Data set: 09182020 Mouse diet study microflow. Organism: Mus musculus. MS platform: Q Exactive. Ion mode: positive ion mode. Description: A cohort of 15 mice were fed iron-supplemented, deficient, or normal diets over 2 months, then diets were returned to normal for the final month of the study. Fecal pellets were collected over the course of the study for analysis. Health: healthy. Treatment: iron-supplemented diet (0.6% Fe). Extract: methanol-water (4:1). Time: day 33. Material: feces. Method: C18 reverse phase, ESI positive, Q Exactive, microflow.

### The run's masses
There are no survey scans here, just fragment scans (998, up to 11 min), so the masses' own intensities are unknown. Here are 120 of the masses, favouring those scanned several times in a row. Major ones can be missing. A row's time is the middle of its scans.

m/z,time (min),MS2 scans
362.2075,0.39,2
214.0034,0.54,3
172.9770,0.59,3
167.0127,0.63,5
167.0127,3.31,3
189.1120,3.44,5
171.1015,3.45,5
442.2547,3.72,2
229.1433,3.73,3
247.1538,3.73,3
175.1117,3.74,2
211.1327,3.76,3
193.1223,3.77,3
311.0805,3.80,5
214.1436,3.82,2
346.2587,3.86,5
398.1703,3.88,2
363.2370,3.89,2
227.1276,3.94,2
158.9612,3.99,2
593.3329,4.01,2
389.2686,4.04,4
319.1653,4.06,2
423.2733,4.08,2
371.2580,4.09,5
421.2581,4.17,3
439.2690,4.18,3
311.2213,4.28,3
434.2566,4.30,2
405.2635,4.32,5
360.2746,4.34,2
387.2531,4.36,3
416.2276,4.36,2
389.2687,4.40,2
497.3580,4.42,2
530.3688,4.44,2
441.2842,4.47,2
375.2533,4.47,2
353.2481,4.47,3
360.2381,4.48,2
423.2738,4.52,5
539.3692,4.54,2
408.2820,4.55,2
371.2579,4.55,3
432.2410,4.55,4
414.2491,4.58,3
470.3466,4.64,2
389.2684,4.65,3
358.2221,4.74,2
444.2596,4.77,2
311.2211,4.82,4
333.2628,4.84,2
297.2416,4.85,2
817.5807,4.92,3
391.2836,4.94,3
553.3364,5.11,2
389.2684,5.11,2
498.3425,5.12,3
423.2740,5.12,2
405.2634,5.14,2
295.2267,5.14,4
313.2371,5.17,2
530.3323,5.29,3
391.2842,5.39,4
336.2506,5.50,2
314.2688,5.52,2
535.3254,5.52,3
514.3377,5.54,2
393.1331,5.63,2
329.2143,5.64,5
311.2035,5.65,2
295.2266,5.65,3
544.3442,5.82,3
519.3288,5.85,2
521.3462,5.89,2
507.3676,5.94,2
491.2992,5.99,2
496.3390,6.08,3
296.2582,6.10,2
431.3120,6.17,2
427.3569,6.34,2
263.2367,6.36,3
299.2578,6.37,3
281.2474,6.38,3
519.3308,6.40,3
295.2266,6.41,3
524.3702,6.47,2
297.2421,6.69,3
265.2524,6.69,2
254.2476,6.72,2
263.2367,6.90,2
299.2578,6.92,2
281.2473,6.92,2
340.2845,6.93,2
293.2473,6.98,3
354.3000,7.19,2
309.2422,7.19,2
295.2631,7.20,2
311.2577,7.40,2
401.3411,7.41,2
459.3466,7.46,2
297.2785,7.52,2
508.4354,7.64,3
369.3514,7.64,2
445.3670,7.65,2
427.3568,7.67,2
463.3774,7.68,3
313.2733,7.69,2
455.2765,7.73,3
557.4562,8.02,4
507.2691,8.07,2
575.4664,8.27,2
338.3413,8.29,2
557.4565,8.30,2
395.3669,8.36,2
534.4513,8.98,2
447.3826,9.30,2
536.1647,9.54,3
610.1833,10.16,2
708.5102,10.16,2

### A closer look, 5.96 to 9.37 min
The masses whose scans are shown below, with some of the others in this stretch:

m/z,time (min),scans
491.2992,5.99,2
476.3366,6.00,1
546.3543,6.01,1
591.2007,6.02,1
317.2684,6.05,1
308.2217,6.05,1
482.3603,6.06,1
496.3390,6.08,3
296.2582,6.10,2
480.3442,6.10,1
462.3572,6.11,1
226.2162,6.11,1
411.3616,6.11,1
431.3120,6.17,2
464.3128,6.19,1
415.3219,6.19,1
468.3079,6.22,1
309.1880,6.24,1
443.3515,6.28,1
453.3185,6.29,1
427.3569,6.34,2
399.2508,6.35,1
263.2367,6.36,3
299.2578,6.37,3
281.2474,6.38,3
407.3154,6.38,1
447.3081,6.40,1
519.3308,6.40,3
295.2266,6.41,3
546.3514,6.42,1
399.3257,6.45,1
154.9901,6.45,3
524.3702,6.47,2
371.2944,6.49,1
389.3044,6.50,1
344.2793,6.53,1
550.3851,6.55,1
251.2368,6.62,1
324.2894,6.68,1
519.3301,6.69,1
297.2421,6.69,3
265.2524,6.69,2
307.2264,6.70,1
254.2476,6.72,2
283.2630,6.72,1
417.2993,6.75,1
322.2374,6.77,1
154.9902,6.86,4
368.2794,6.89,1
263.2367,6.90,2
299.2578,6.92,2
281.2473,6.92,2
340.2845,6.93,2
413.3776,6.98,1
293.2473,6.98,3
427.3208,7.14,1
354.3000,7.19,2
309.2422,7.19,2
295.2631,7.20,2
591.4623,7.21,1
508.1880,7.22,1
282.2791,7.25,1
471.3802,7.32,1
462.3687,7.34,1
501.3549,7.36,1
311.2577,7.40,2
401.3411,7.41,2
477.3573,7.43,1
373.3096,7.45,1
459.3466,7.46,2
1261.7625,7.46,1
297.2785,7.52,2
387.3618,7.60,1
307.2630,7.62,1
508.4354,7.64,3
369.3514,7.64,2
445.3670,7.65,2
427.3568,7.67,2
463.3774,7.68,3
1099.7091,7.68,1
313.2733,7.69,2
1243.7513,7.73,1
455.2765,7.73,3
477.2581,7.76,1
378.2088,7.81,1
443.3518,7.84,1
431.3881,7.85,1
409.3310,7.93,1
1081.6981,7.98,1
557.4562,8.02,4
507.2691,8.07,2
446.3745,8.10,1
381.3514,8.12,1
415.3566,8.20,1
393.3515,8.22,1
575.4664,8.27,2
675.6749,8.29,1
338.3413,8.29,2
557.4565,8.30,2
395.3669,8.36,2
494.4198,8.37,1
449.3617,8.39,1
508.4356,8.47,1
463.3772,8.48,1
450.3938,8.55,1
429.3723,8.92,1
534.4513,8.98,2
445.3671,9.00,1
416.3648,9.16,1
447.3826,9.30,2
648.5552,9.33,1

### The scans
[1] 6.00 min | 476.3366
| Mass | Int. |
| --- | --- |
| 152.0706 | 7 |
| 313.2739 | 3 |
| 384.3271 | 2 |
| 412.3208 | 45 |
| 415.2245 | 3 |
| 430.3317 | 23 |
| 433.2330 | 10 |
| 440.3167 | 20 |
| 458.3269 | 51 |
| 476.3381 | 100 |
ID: The ion is C28H46NO5+. (p = 0.99).
Peaks:
152.0706 = C8H10NO2+
313.2739 = C19H37O3+
384.3271 = C26H42NO+
412.3208 = C27H42NO2+
430.3317 = C27H44NO3+
440.3167 = C28H42NO3+
458.3269 = C28H44NO4+
476.3381 = C28H46NO5+ (precursor)

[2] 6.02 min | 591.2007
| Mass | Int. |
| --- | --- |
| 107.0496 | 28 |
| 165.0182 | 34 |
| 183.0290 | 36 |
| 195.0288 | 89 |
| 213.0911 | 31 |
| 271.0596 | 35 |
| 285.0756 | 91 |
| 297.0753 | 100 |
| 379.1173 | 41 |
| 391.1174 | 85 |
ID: Ion C36H31O8+, likely [M+H]+ of C36H30O8; structure open. (p = 0.95). Class: Diarylheptanoids.
Peaks:
107.0496 = C7H7O+
165.0182 = C8H5O4+
183.0290 = C8H7O5+
195.0288 = C9H7O5+
213.0911 = C14H13O2+
285.0756 = C16H13O5+
379.1173 = C22H19O6+
391.1174 = C23H19O6+

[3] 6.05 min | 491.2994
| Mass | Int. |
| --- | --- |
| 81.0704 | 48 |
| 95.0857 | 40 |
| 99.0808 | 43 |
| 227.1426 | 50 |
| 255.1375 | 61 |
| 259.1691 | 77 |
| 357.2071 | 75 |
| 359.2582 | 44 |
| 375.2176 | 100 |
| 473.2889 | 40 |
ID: Mass differences fit C5H8O4 to 359.2582. Fragments with one fitting formula: 99.0808 C6H11O+, 95.0857 C7H11+, 81.0704 C6H9+.

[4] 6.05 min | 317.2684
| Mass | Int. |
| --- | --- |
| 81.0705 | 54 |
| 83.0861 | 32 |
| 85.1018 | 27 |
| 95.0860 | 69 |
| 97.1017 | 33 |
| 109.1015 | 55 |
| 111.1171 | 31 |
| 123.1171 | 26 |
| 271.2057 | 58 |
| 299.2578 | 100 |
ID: [M+H]+ of MG 15:0, C18H36O4. (p = 0.95).
Peaks:
81.0705 = C6H9+
83.0861 = C6H11+
85.1018 = C6H13+
95.0860 = C7H11+
97.1017 = C7H13+
109.1015 = C8H13+
111.1171 = C8H15+
123.1171 = C9H15+
299.2578 = C18H35O3+

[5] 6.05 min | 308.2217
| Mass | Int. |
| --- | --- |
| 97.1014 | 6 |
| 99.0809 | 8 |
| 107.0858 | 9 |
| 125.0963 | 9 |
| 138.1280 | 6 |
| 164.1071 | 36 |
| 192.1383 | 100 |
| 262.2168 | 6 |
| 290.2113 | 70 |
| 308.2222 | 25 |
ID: Ion C18H30NO3+, likely [M+H]+ of C18H29NO3; structure open. (p = 0.91).
Peaks:
97.1014 = C7H13+
99.0809 = C6H11O+
107.0858 = C8H11+
125.0963 = C8H13O+
138.1280 = C9H16N+
164.1071 = C10H14NO+
192.1383 = C12H18NO+
262.2168 = C17H28NO+
290.2113 = C18H28NO2+
308.2222 = C18H30NO3+ (precursor)

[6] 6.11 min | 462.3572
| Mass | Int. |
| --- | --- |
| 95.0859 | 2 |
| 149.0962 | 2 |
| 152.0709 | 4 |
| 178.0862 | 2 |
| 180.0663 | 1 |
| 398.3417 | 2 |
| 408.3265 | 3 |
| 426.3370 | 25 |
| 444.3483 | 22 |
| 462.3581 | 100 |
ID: The ion is C28H48NO4+. (p = 0.99).
Peaks:
95.0859 = C7H11+
149.0962 = C10H13O+
152.0709 = C8H10NO2+
178.0862 = C10H12NO2+
180.0663 = C9H10NO3+
398.3417 = C27H44NO+
408.3265 = C28H42NO+
426.3370 = C28H44NO2+
444.3483 = C28H46NO3+
462.3581 = C28H48NO4+ (precursor)

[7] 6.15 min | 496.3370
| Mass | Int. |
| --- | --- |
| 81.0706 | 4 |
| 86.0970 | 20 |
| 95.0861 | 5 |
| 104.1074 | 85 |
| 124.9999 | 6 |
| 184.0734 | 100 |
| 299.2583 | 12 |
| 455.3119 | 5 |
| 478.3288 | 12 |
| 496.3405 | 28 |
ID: The ion is C24H51NO7P+. (p = 1.00). Class: Glycerophospholipids.
Peaks:
86.0970 = C5H12N+
95.0861 = C7H11+
104.1074 = C5H14NO+
124.9999 = C2H6O4P+
184.0734 = C5H15NO4P+
299.2583 = C18H35O3+
478.3288 = C24H49NO6P+
496.3405 = C24H51NO7P+ (precursor)

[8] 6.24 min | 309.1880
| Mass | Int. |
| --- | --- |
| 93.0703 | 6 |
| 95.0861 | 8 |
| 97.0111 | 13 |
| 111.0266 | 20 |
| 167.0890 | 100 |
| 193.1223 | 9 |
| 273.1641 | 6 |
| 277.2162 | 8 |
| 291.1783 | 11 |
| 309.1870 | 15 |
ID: Tentative composition C18H29O2S+. (p = 0.69).
Peaks:
93.0703 = C7H9+
95.0861 = C7H11+
97.0111 = C5H5S+
111.0266 = C6H7S+
167.0890 = C10H15S+
193.1223 = C12H17O2+
277.2162 = C18H29O2+
291.1783 = C18H27OS+
309.1870 = C18H29O2S+ (precursor)

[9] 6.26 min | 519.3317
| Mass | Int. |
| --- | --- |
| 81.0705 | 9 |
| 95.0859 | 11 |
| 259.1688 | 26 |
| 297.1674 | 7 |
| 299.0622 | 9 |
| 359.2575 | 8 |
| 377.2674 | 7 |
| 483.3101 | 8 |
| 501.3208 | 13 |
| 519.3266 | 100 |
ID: Fragments with one fitting formula: 95.0859 C7H11+, 81.0705 C6H9+.

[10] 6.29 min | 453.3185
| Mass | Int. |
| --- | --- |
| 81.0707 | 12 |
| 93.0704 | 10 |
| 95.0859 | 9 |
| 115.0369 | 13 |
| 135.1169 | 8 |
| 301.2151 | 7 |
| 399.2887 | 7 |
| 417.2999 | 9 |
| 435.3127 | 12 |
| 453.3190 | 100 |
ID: Tentative composition C24H46NaO6+. The call may need more than this one scan. (p = 0.55).
Peaks:
81.0707 = C6H9+
93.0704 = C7H9+
95.0859 = C7H11+
115.0369 = C3H8NaO3+
453.3190 = C24H46NaO6+ (precursor)

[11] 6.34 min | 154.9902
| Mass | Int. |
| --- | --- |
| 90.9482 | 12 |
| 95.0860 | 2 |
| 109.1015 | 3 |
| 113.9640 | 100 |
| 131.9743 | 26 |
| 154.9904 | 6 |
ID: Probably not a sample metabolite as such: iron adduct ion, FeC4H7N2O+. (p = 0.92)

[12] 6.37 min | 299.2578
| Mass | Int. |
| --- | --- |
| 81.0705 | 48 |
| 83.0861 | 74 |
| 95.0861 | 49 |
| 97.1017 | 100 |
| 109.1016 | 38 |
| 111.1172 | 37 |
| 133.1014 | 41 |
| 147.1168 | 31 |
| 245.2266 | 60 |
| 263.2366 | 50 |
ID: Ion C18H35O3+, likely [M+H]+ of C18H34O3; structure open. (p = 0.79).
Peaks:
81.0705 = C6H9+
83.0861 = C6H11+
95.0861 = C7H11+
97.1017 = C7H13+
109.1016 = C8H13+
111.1172 = C8H15+
245.2266 = C18H29+
263.2366 = C18H31O+
Structure candidates for C18H34O3 [M+H]+, most likely first:
FA 18:1+1O, CCCCCCCCC1OC1CCCCCCCC(=O)O 24%
10-Oxooctadecanoic acid, CCCCCCCCC(=O)CCCCCCCCC(=O)O 5%
12-Oxooctadecanoic acid, CCCCCCC(=O)CCCCCCCCCCC(=O)O 4%
other 67%

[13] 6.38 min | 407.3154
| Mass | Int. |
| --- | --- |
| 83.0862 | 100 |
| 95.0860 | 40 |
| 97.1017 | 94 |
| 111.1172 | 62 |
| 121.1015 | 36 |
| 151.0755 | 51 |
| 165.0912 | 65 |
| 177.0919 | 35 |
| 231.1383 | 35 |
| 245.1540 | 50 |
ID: Tentative composition C25H43O4+. (p = 0.69).
Peaks:
83.0862 = C6H11+
95.0860 = C7H11+
97.1017 = C7H13+
111.1172 = C8H15+
151.0755 = C9H11O2+
165.0912 = C10H13O2+
177.0919 = C11H13O2+

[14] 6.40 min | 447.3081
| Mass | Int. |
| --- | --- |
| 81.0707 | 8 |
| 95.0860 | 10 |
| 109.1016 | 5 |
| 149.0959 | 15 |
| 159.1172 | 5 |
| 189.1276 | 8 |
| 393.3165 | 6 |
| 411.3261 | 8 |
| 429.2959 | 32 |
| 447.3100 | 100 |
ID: Fragments with one fitting formula: 159.1172 C12H15+, 109.1016 C8H13+, 95.0860 C7H11+.

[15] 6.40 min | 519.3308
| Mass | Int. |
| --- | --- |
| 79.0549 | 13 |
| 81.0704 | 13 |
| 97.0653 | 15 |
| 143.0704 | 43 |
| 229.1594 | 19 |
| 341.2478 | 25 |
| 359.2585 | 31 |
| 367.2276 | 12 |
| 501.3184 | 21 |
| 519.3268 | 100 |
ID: Fragments with one fitting formula: 143.0704 C7H11O3+, 97.0653 C6H9O+, 81.0704 C6H9+, 79.0549 C6H7+.

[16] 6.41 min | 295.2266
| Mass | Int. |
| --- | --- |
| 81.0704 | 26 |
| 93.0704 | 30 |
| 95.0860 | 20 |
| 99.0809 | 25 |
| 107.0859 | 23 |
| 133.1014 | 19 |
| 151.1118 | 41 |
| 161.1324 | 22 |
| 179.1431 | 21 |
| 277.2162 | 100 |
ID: Ion C18H31O3+, likely [M+H]+ of C18H30O3; structure open. (p = 0.97). Class: Fatty Acyls.
Peaks:
81.0704 = C6H9+
93.0704 = C7H9+
95.0860 = C7H11+
99.0809 = C6H11O+
107.0859 = C8H11+
151.1118 = C10H15O+
161.1324 = C12H17+
179.1431 = C12H19O+
277.2162 = C18H29O2+

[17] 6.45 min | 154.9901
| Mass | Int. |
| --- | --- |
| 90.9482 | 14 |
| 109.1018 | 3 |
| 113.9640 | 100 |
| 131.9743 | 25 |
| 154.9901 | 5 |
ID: Reads as inorganic or metal-containing ion. (p = 0.80)

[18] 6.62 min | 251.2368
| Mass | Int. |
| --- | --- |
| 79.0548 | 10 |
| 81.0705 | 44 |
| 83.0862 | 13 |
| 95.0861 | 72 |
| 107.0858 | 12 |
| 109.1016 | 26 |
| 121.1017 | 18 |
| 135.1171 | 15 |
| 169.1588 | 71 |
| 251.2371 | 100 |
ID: The ion is C17H31O+. (p = 0.99).
Peaks:
79.0548 = C6H7+
81.0705 = C6H9+
83.0862 = C6H11+
95.0861 = C7H11+
107.0858 = C8H11+
109.1016 = C8H13+
169.1588 = C11H21O+
251.2371 = C17H31O+ (precursor)

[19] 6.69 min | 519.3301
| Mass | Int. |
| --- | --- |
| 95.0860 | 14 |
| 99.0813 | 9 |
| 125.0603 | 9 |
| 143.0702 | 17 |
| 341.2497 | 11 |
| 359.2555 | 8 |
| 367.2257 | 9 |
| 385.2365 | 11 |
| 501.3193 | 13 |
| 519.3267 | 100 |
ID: Fragments with one fitting formula: 143.0702 C7H11O3+, 125.0603 C7H9O2+, 95.0860 C7H11+.

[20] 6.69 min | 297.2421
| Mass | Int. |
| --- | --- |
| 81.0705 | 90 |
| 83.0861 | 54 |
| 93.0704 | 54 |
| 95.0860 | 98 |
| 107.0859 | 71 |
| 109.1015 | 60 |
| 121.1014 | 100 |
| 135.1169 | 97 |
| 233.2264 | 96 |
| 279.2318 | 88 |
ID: The ion is C18H33O3+. (p = 1.00).
Peaks:
81.0705 = C6H9+
83.0861 = C6H11+
93.0704 = C7H9+
95.0860 = C7H11+
107.0859 = C8H11+
109.1015 = C8H13+
233.2264 = C17H29+
279.2318 = C18H31O2+

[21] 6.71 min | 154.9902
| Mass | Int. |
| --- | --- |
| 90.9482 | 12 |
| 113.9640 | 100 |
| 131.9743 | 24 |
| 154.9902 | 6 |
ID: Reads as inorganic or metal-containing ion. (p = 0.80)

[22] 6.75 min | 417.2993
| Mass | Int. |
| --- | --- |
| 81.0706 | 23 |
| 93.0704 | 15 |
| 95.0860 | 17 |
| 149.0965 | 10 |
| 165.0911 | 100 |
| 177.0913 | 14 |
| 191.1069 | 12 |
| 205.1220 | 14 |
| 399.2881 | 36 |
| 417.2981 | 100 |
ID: Fragments with one fitting formula: 149.0965 C10H13O+, 95.0860 C7H11+, 93.0704 C7H9+.

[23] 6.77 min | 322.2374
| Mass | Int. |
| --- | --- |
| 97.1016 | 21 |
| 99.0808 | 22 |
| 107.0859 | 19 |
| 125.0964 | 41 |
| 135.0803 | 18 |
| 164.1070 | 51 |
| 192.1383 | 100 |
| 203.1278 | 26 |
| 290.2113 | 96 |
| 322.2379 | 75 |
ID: Ion C19H32NO3+, likely [M+H]+ of C19H31NO3; structure open. (p = 0.99). Class: Organooxygen compounds.
Peaks:
97.1016 = C7H13+
99.0808 = C6H11O+
107.0859 = C8H11+
125.0964 = C8H13O+
135.0803 = C9H11O+
164.1070 = C10H14NO+
192.1383 = C12H18NO+
290.2113 = C18H28NO2+
322.2379 = C19H32NO3+ (precursor)

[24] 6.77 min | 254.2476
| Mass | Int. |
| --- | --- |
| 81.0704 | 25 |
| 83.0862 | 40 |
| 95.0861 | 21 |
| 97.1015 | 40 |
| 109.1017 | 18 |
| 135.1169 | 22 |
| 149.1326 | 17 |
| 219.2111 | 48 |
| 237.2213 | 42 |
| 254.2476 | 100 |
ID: Ion C16H32NO+, likely [M+H]+ of C16H31NO; structure open. (p = 0.73). Class: Fatty Acyls.
Peaks:
81.0704 = C6H9+
83.0862 = C6H11+
95.0861 = C7H11+
97.1015 = C7H13+
109.1017 = C8H13+
219.2111 = C16H27+
237.2213 = C16H29O+
254.2476 = C16H32NO+ (precursor)

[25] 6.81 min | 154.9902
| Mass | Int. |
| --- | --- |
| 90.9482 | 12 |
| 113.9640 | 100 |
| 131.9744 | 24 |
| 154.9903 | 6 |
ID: Reads as inorganic or metal-containing ion. (p = 0.80)

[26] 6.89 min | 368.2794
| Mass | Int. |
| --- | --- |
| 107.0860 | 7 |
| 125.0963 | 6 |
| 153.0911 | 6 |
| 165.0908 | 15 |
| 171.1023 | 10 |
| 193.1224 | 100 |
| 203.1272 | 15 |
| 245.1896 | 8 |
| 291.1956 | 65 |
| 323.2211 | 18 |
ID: Ion C21H38NO4+, likely [M+NH4]+ of C21H34O4; structure open. (p = 0.82).
Peaks:
107.0860 = C8H11+
125.0963 = C8H13O+
153.0911 = C9H13O2+
165.0908 = C10H13O2+
171.1023 = C9H15O3+
193.1224 = C12H17O2+
203.1272 = C10H19O4+
291.1956 = C18H27O3+

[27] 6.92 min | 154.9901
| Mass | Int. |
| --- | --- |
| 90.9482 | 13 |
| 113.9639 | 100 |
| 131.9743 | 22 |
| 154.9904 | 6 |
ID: Reads as inorganic or metal-containing ion. (p = 0.80)

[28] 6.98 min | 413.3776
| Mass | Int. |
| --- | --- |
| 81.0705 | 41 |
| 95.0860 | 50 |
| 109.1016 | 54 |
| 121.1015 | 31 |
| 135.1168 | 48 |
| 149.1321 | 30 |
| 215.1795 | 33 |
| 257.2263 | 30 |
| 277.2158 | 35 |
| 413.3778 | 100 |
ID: Ion C29H49O+, likely [M+H]+ of C29H48O; structure open. (p = 0.81).
Peaks:
81.0705 = C6H9+
95.0860 = C7H11+
109.1016 = C8H13+
149.1321 = C11H17+
215.1795 = C16H23+
257.2263 = C19H29+
413.3778 = C29H49O+ (precursor)

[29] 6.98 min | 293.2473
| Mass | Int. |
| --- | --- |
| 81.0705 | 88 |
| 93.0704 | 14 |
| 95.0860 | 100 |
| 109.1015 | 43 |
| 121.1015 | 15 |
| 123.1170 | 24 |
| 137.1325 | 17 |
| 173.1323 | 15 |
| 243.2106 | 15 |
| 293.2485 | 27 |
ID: A weak lead: FA 18:3 methyl ester, C19H32O2, [M+H]+. (p = 0.54).
Peaks:
81.0705 = C6H9+
93.0704 = C7H9+
95.0860 = C7H11+
109.1015 = C8H13+
123.1170 = C9H15+
137.1325 = C10H17+
243.2106 = C18H27+
293.2485 = C19H33O2+ (precursor)

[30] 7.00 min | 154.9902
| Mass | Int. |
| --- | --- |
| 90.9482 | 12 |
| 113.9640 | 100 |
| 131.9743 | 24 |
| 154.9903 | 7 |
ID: Probably not a sample metabolite as such: iron adduct ion, FeC4H7N2O+. (p = 0.86)

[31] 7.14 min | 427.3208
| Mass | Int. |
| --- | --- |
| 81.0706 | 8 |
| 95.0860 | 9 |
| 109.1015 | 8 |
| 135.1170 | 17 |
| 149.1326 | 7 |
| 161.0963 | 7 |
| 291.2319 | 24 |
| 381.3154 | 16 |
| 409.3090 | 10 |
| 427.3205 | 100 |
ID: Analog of Cholest-4,6-Dien-3-One (CC(C)CCCC(C)C1CCC2C3C=CC4=CC(=O)CCC4(C)C3CCC12C); mass difference +43.9898, +CO2. (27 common, 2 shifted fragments) Likely C28H42O3, observed as [M+H]+. The scaffold is a hypothesis.
Peaks:
81.0706 = C6H9+
95.0860 = C7H11+
109.1015 = C8H13+
149.1326 = C11H17+
161.0963 = C11H13O+
291.2319 = C19H31O2+
427.3205 = C28H43O3+ (precursor)

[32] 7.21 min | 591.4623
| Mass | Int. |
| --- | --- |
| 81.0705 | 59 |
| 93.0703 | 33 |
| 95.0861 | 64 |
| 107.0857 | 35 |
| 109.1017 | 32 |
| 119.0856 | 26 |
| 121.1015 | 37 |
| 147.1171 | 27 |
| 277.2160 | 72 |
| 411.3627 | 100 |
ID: The ion is C36H63O6+. (p = 0.99).
Peaks:
81.0705 = C6H9+
93.0703 = C7H9+
95.0861 = C7H11+
107.0857 = C8H11+
109.1017 = C8H13+
119.0856 = C9H11+
277.2160 = C18H29O2+
411.3627 = C29H47O+

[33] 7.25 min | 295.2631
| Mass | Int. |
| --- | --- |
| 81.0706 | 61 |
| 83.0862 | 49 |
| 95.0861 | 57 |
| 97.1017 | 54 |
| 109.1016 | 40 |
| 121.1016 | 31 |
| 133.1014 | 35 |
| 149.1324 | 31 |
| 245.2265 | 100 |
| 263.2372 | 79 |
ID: Ion C19H35O2+, likely [M+H]+ of C19H34O2; structure open. (p = 0.83). Class: Fatty Acyls.
Peaks:
81.0706 = C6H9+
83.0862 = C6H11+
95.0861 = C7H11+
97.1017 = C7H13+
109.1016 = C8H13+
149.1324 = C11H17+
245.2265 = C18H29+
263.2372 = C18H31O+

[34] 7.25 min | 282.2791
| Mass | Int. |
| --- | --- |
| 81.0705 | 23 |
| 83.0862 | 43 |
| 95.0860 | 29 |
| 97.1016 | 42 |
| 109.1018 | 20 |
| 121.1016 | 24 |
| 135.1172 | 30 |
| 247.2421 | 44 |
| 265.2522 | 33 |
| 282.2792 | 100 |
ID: A weak lead: FA 18:1 amide, C18H35NO, [M+H]+. (p = 0.52).
Peaks:
81.0705 = C6H9+
83.0862 = C6H11+
95.0860 = C7H11+
97.1016 = C7H13+
109.1018 = C8H13+
247.2421 = C18H31+
265.2522 = C18H33O+
282.2792 = C18H36NO+ (precursor)

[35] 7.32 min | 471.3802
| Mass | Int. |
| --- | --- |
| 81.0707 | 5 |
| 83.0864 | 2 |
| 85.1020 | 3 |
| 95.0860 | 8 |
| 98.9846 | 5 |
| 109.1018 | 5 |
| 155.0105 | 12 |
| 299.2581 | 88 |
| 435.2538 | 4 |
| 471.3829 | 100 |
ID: Fragments with one fitting formula: 109.1018 C8H13+, 95.0860 C7H11+. Candidate ion formulas, none certain: C29H52NaO3+ 0.12.

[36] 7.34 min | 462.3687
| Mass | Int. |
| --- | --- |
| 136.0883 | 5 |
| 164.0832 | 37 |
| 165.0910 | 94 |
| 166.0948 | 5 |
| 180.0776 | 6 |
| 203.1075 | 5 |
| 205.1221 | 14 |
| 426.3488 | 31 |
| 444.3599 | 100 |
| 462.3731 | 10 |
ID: Ion C27H48N3O3+; neutral C27H47N3O3, RDBE 6; structure open.
Peaks:
164.0832 = C10H12O2+•
165.0910 = C10H13O2+
180.0776 = C8H10N3O2+
203.1075 = C13H15O2+
205.1221 = C13H17O2+
426.3488 = C27H44N3O+
444.3599 = C27H46N3O2+
462.3731 = C27H48N3O3+ (precursor)

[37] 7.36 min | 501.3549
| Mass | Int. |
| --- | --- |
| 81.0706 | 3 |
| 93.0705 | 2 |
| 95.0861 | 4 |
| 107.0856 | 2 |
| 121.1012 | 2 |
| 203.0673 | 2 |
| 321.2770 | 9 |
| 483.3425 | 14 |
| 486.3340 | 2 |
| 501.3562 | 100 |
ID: Ion C29H50NaO5+, likely [M+Na]+ of C29H50O5; structure open. (p = 0.94). Class: Prenol lipids.
Peaks:
81.0706 = C6H9+
93.0705 = C7H9+
95.0861 = C7H11+
107.0856 = C8H11+
203.0673 = C10H12NaO3+
321.2770 = C19H38NaO2+
486.3340 = C28H47NaO5+•
501.3562 = C29H50NaO5+ (precursor)
Structure candidates for C29H50O5 [M+Na]+, most likely first:
CC1=C(C)C2(OO)OC(C)(CCCC(C)CCCC(C)CCCC(C)C)CCC23OC3(C)C1=O 9%
CC1=C2CCC(C)(CCCC(C)CCCC(C)CCCC(C)C)OC2(OO)C2(C)OC2(C)C1=O 8%
CC1=C(CCC(C)(O)CCCC(C)CCCC(C)CCCC(C)C)C(=O)C(CO)=C(CO)C1=O 5%
CC1=C(C)C(=O)C2(CCC(C)(CCCC(C)CCCC(C)CCCC(C)CO)O2)C(C)(O)C1=O (in silico) 4%
other 74%

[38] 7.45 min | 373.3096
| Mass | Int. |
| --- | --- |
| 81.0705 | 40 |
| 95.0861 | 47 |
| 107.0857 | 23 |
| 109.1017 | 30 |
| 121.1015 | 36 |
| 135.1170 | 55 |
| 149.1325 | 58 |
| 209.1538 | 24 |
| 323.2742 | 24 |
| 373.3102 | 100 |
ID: The ion is C25H41O2+. (p = 1.00). Class: Steroids and steroid derivatives.
Peaks:
81.0705 = C6H9+
95.0861 = C7H11+
107.0857 = C8H11+
109.1017 = C8H13+
149.1325 = C11H17+
209.1538 = C13H21O2+
323.2742 = C24H35+
373.3102 = C25H41O2+ (precursor)
Structure candidates, most likely first:
COC(=O)CCC(C)C1CCC2C3CCC4CC(O)CCC4(C)C3CCC12C as [M+H-H2O]+ 38%
COC(=O)CCC(C)C1CCC2C3CCC4CCCCC4(C)C3=CCC12C as [M+H]+ 7%
COC(=O)CCC(C)C1CCC2C3CCC4CCC(O)CC4(C)C3CCC12C as [M+H-H2O]+ 3%
CC(CCC(=O)OCO)C1CCC2C3CCC4CCCCC4(C)C3CCC12C as [M+H-H2O]+ 3%
COC(=O)CCC(C)C1CCC2C3CCC4(O)CCCCC4(C)C3CCC12C as [M+H-H2O]+ 3%
other 46%

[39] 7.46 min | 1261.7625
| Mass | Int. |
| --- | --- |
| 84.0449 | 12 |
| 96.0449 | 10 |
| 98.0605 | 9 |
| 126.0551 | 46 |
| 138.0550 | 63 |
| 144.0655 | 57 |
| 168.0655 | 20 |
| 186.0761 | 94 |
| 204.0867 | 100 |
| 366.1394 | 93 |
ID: Fragments with one fitting formula: 168.0655 C8H10NO3+, 144.0655 C6H10NO3+, 138.0550 C7H8NO2+, 126.0551 C6H8NO2+, 98.0605 C5H8NO+, 96.0449 C5H6NO+, 84.0449 C4H6NO+.

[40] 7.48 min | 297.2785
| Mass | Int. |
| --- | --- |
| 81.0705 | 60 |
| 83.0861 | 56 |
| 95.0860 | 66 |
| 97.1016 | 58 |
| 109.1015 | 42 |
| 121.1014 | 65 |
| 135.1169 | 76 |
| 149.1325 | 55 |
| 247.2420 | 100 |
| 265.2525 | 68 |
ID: Ion C19H37O2+, likely [M+H]+ of C19H36O2; structure open. (p = 0.84). Class: Fatty Acyls.
Peaks:
81.0705 = C6H9+
83.0861 = C6H11+
95.0860 = C7H11+
97.1016 = C7H13+
109.1015 = C8H13+
149.1325 = C11H17+
247.2420 = C18H31+
265.2525 = C18H33O+

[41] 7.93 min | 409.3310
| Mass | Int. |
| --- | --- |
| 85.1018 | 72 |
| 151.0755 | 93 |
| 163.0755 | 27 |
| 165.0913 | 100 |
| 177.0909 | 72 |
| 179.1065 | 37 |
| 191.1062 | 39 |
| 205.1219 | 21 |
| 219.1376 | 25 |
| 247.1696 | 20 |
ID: C25H45O4+ fits the precursor's mass; [M+H]+ of C25H44O4. Structure not assigned.
Peaks:
85.1018 = C6H13+
151.0755 = C9H11O2+
163.0755 = C10H11O2+
165.0913 = C10H13O2+
177.0909 = C11H13O2+
179.1065 = C11H15O2+
191.1062 = C12H15O2+
205.1219 = C13H17O2+
219.1376 = C14H19O2+

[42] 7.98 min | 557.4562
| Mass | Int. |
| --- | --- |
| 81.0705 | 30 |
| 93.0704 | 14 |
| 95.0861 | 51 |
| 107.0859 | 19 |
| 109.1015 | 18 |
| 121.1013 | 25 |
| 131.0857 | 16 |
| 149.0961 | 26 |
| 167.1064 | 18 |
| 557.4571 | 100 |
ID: The ion is C36H61O4+. (p = 0.99).
Peaks:
81.0705 = C6H9+
93.0704 = C7H9+
95.0861 = C7H11+
107.0859 = C8H11+
109.1015 = C8H13+
131.0857 = C10H11+
149.0961 = C10H13O+
167.1064 = C10H15O2+
557.4571 = C36H61O4+ (precursor)

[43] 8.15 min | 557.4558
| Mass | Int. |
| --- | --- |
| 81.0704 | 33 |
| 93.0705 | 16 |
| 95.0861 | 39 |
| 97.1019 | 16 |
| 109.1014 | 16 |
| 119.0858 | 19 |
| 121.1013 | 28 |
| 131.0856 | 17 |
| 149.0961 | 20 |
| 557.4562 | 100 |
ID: The ion is C36H61O4+. (p = 0.99).
Peaks:
81.0704 = C6H9+
93.0705 = C7H9+
95.0861 = C7H11+
97.1019 = C7H13+
109.1014 = C8H13+
119.0858 = C9H11+
131.0856 = C10H11+
149.0961 = C10H13O+
557.4562 = C36H61O4+ (precursor)

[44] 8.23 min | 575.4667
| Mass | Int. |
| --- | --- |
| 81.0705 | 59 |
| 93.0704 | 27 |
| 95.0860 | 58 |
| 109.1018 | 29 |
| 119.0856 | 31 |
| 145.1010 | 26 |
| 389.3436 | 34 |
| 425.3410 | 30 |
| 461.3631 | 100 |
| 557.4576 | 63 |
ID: The ion is C36H63O5+. Another ion of the same compound would help confirm this. (p = 0.93).
Peaks:
81.0705 = C6H9+
93.0704 = C7H9+
95.0860 = C7H11+
109.1018 = C8H13+
119.0856 = C9H11+
145.1010 = C11H13+
461.3631 = C29H49O4+
557.4576 = C36H61O4+

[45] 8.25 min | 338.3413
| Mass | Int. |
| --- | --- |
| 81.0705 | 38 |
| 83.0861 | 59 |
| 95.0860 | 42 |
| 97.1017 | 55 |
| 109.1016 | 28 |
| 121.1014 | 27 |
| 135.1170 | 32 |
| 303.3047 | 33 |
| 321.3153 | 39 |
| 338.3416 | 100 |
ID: The ion is C22H44NO+. (p = 1.00). Class: Fatty Acyls. Possibly formed in the source.
Peaks:
81.0705 = C6H9+
83.0861 = C6H11+
95.0860 = C7H11+
97.1017 = C7H13+
109.1016 = C8H13+
303.3047 = C22H39+
321.3153 = C22H41O+
338.3416 = C22H44NO+ (precursor)

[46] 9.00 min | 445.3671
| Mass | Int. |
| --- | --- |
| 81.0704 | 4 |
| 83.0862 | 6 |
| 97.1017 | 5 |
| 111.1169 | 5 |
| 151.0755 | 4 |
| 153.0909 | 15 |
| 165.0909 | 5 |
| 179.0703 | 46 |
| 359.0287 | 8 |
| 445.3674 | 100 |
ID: The ion is C29H49O3+. (p = 1.00).
Peaks:
81.0704 = C6H9+
83.0862 = C6H11+
97.1017 = C7H13+
111.1169 = C8H15+
151.0755 = C9H11O2+
153.0909 = C9H13O2+
165.0909 = C10H13O2+
179.0703 = C10H11O3+
445.3674 = C29H49O3+ (precursor)

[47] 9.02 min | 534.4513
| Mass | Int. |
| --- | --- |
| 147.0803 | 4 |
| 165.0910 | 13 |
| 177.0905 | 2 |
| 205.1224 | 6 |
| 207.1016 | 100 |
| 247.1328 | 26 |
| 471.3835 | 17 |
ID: The ion is C33H60NO4+. (p = 0.99). Class: Prenol lipids.
Peaks:
165.0910 = C10H13O2+
205.1224 = C13H17O2+
207.1016 = C12H15O3+
247.1328 = C15H19O3+
471.3835 = C31H51O3+

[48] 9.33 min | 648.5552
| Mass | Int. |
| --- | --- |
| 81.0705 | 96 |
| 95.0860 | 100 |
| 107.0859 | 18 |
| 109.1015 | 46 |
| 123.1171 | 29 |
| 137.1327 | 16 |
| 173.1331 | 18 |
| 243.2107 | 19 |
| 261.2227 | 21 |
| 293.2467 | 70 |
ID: Tentative composition C40H74NO5+.
Peaks:
81.0705 = C6H9+
95.0860 = C7H11+
107.0859 = C8H11+
109.1015 = C8H13+
123.1171 = C9H15+
137.1327 = C10H17+
173.1331 = C13H17+
243.2107 = C18H27+
261.2227 = C18H29O+

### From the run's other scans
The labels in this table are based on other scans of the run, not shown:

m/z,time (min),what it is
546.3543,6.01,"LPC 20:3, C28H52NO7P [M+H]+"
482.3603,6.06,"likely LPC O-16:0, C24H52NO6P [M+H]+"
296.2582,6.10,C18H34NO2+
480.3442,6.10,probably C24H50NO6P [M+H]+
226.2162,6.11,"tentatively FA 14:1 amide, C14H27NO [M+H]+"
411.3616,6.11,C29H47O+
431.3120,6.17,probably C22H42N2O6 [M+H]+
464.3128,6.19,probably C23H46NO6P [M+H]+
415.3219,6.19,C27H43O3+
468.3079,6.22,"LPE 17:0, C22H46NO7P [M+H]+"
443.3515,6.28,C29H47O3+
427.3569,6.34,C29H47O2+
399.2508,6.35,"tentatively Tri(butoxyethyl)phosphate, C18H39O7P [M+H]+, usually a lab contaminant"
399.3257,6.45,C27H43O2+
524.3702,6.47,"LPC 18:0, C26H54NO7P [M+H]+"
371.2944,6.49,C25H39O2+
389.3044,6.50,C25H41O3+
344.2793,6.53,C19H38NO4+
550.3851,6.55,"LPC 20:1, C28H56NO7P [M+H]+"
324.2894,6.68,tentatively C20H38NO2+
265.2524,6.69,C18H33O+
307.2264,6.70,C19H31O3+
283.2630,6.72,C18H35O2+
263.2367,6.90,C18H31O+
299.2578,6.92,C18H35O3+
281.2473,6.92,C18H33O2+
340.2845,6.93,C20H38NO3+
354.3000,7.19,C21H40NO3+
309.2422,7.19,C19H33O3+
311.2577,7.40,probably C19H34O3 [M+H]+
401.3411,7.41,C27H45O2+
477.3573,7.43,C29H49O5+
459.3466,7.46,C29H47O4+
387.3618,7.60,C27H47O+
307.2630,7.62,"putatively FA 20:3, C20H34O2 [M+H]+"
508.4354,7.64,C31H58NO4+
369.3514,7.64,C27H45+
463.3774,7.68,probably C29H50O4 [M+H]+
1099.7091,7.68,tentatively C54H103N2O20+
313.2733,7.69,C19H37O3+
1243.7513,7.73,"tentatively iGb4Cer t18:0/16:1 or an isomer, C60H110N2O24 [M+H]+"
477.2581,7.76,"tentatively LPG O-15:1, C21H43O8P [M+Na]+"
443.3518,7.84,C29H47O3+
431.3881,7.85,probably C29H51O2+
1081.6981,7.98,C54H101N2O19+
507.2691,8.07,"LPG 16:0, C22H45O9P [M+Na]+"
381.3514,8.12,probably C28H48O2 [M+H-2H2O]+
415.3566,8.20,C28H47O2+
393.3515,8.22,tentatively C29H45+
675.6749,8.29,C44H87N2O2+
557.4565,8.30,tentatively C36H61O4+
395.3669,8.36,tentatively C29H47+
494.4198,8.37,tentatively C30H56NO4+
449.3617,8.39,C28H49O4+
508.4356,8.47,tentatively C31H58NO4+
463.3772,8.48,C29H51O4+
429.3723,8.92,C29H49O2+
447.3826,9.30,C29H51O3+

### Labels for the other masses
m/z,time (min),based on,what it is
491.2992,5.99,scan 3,unlabelled
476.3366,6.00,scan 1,C28H46NO5+
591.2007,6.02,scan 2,probably C36H30O8 [M+H]+
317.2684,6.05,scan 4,"MG 15:0, C18H36O4 [M+H]+"
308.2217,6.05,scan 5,probably C18H29NO3 [M+H]+
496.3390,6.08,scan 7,C24H51NO7P+
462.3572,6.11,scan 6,C28H48NO4+
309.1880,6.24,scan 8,tentatively C18H29O2S+
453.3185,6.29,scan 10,tentatively C24H46NaO6+
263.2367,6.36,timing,probably [M+H-2H2O]+ of the molecule that gives 299.2578 (C18H34O3)
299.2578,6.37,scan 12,probably C18H34O3 [M+H]+
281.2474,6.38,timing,probably [M+H-H2O]+ of the molecule that gives 299.2578 (C18H34O3)
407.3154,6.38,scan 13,tentatively C25H43O4+
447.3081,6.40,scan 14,unlabelled
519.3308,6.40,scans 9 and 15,unlabelled
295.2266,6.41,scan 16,probably C18H30O3 [M+H]+
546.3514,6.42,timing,probably [M+Na]+ of the molecule that gives 524.3702 (LPC 18:0)
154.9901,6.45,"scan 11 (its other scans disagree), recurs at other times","probably an iron adduct ion (perhaps background, or a peak's tail)"
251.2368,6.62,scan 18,C17H31O+
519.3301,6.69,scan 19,unlabelled
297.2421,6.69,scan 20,C18H33O3+
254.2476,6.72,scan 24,probably C16H31NO [M+H]+
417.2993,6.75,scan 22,unlabelled
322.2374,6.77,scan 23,probably C19H31NO3 [M+H]+
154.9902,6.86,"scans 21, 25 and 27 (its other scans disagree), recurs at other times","probably an inorganic or metal-containing ion (perhaps background, or a peak's tail)"
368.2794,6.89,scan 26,probably C21H34O4 [M+NH4]+
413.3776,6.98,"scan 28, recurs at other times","probably C29H48O [M+H]+ (perhaps background, or a peak's tail)"
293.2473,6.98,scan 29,"tentatively FA 18:3 methyl ester, C19H32O2 [M+H]+"
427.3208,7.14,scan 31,probably C28H42O3 [M+H]+
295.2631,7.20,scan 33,probably C19H34O2 [M+H]+
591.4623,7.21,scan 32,C36H63O6+
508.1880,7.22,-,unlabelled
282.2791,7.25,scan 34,"tentatively FA 18:1 amide, C18H35NO [M+H]+, usually a lab contaminant"
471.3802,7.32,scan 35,unlabelled
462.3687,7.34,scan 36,C27H48N3O3+
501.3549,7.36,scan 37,probably C29H50O5 [M+Na]+
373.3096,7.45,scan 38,C25H41O2+
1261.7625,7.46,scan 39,unlabelled
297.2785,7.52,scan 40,probably C19H36O2 [M+H]+
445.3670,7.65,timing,probably [M+H-H2O]+ of the molecule that gives 463.3774 (C29H50O4)
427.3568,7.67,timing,probably [M+H-2H2O]+ of the molecule that gives 463.3774 (C29H50O4)
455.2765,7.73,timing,probably [M+H]+ of the molecule that gives 477.2581 (tentatively LPG O-15:1)
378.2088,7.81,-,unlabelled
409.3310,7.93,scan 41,probably C25H44O4 [M+H]+
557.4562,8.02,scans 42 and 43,C36H61O4+
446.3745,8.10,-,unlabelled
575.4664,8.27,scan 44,probably C36H63O5+
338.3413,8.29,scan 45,C22H44NO+
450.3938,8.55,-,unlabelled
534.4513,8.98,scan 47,C33H60NO4+
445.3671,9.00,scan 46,C29H49O3+
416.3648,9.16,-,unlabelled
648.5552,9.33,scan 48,tentatively C40H74NO5+

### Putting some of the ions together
- At 6.37 min, 3 masses probably come from one molecule, C18H34O3: 299.2578 [M+H]+, 281.2474 [M+H-H2O]+ and 263.2367 [M+H-2H2O]+.
- At 6.47 min, 2 masses probably come from one molecule, LPC 18:0 (C26H54NO7P): 524.3702 [M+H]+ and 546.3514 [M+Na]+.
- At 7.68 min, 3 masses probably come from one molecule, C29H50O4: 463.3774 [M+H]+, 445.3670 [M+H-H2O]+ and 427.3568 [M+H-2H2O]+.
- At 7.76 min, 2 masses probably come from one molecule, tentatively LPG O-15:1 (C21H43O8P): 477.2581 [M+Na]+ and 455.2765 [M+H]+.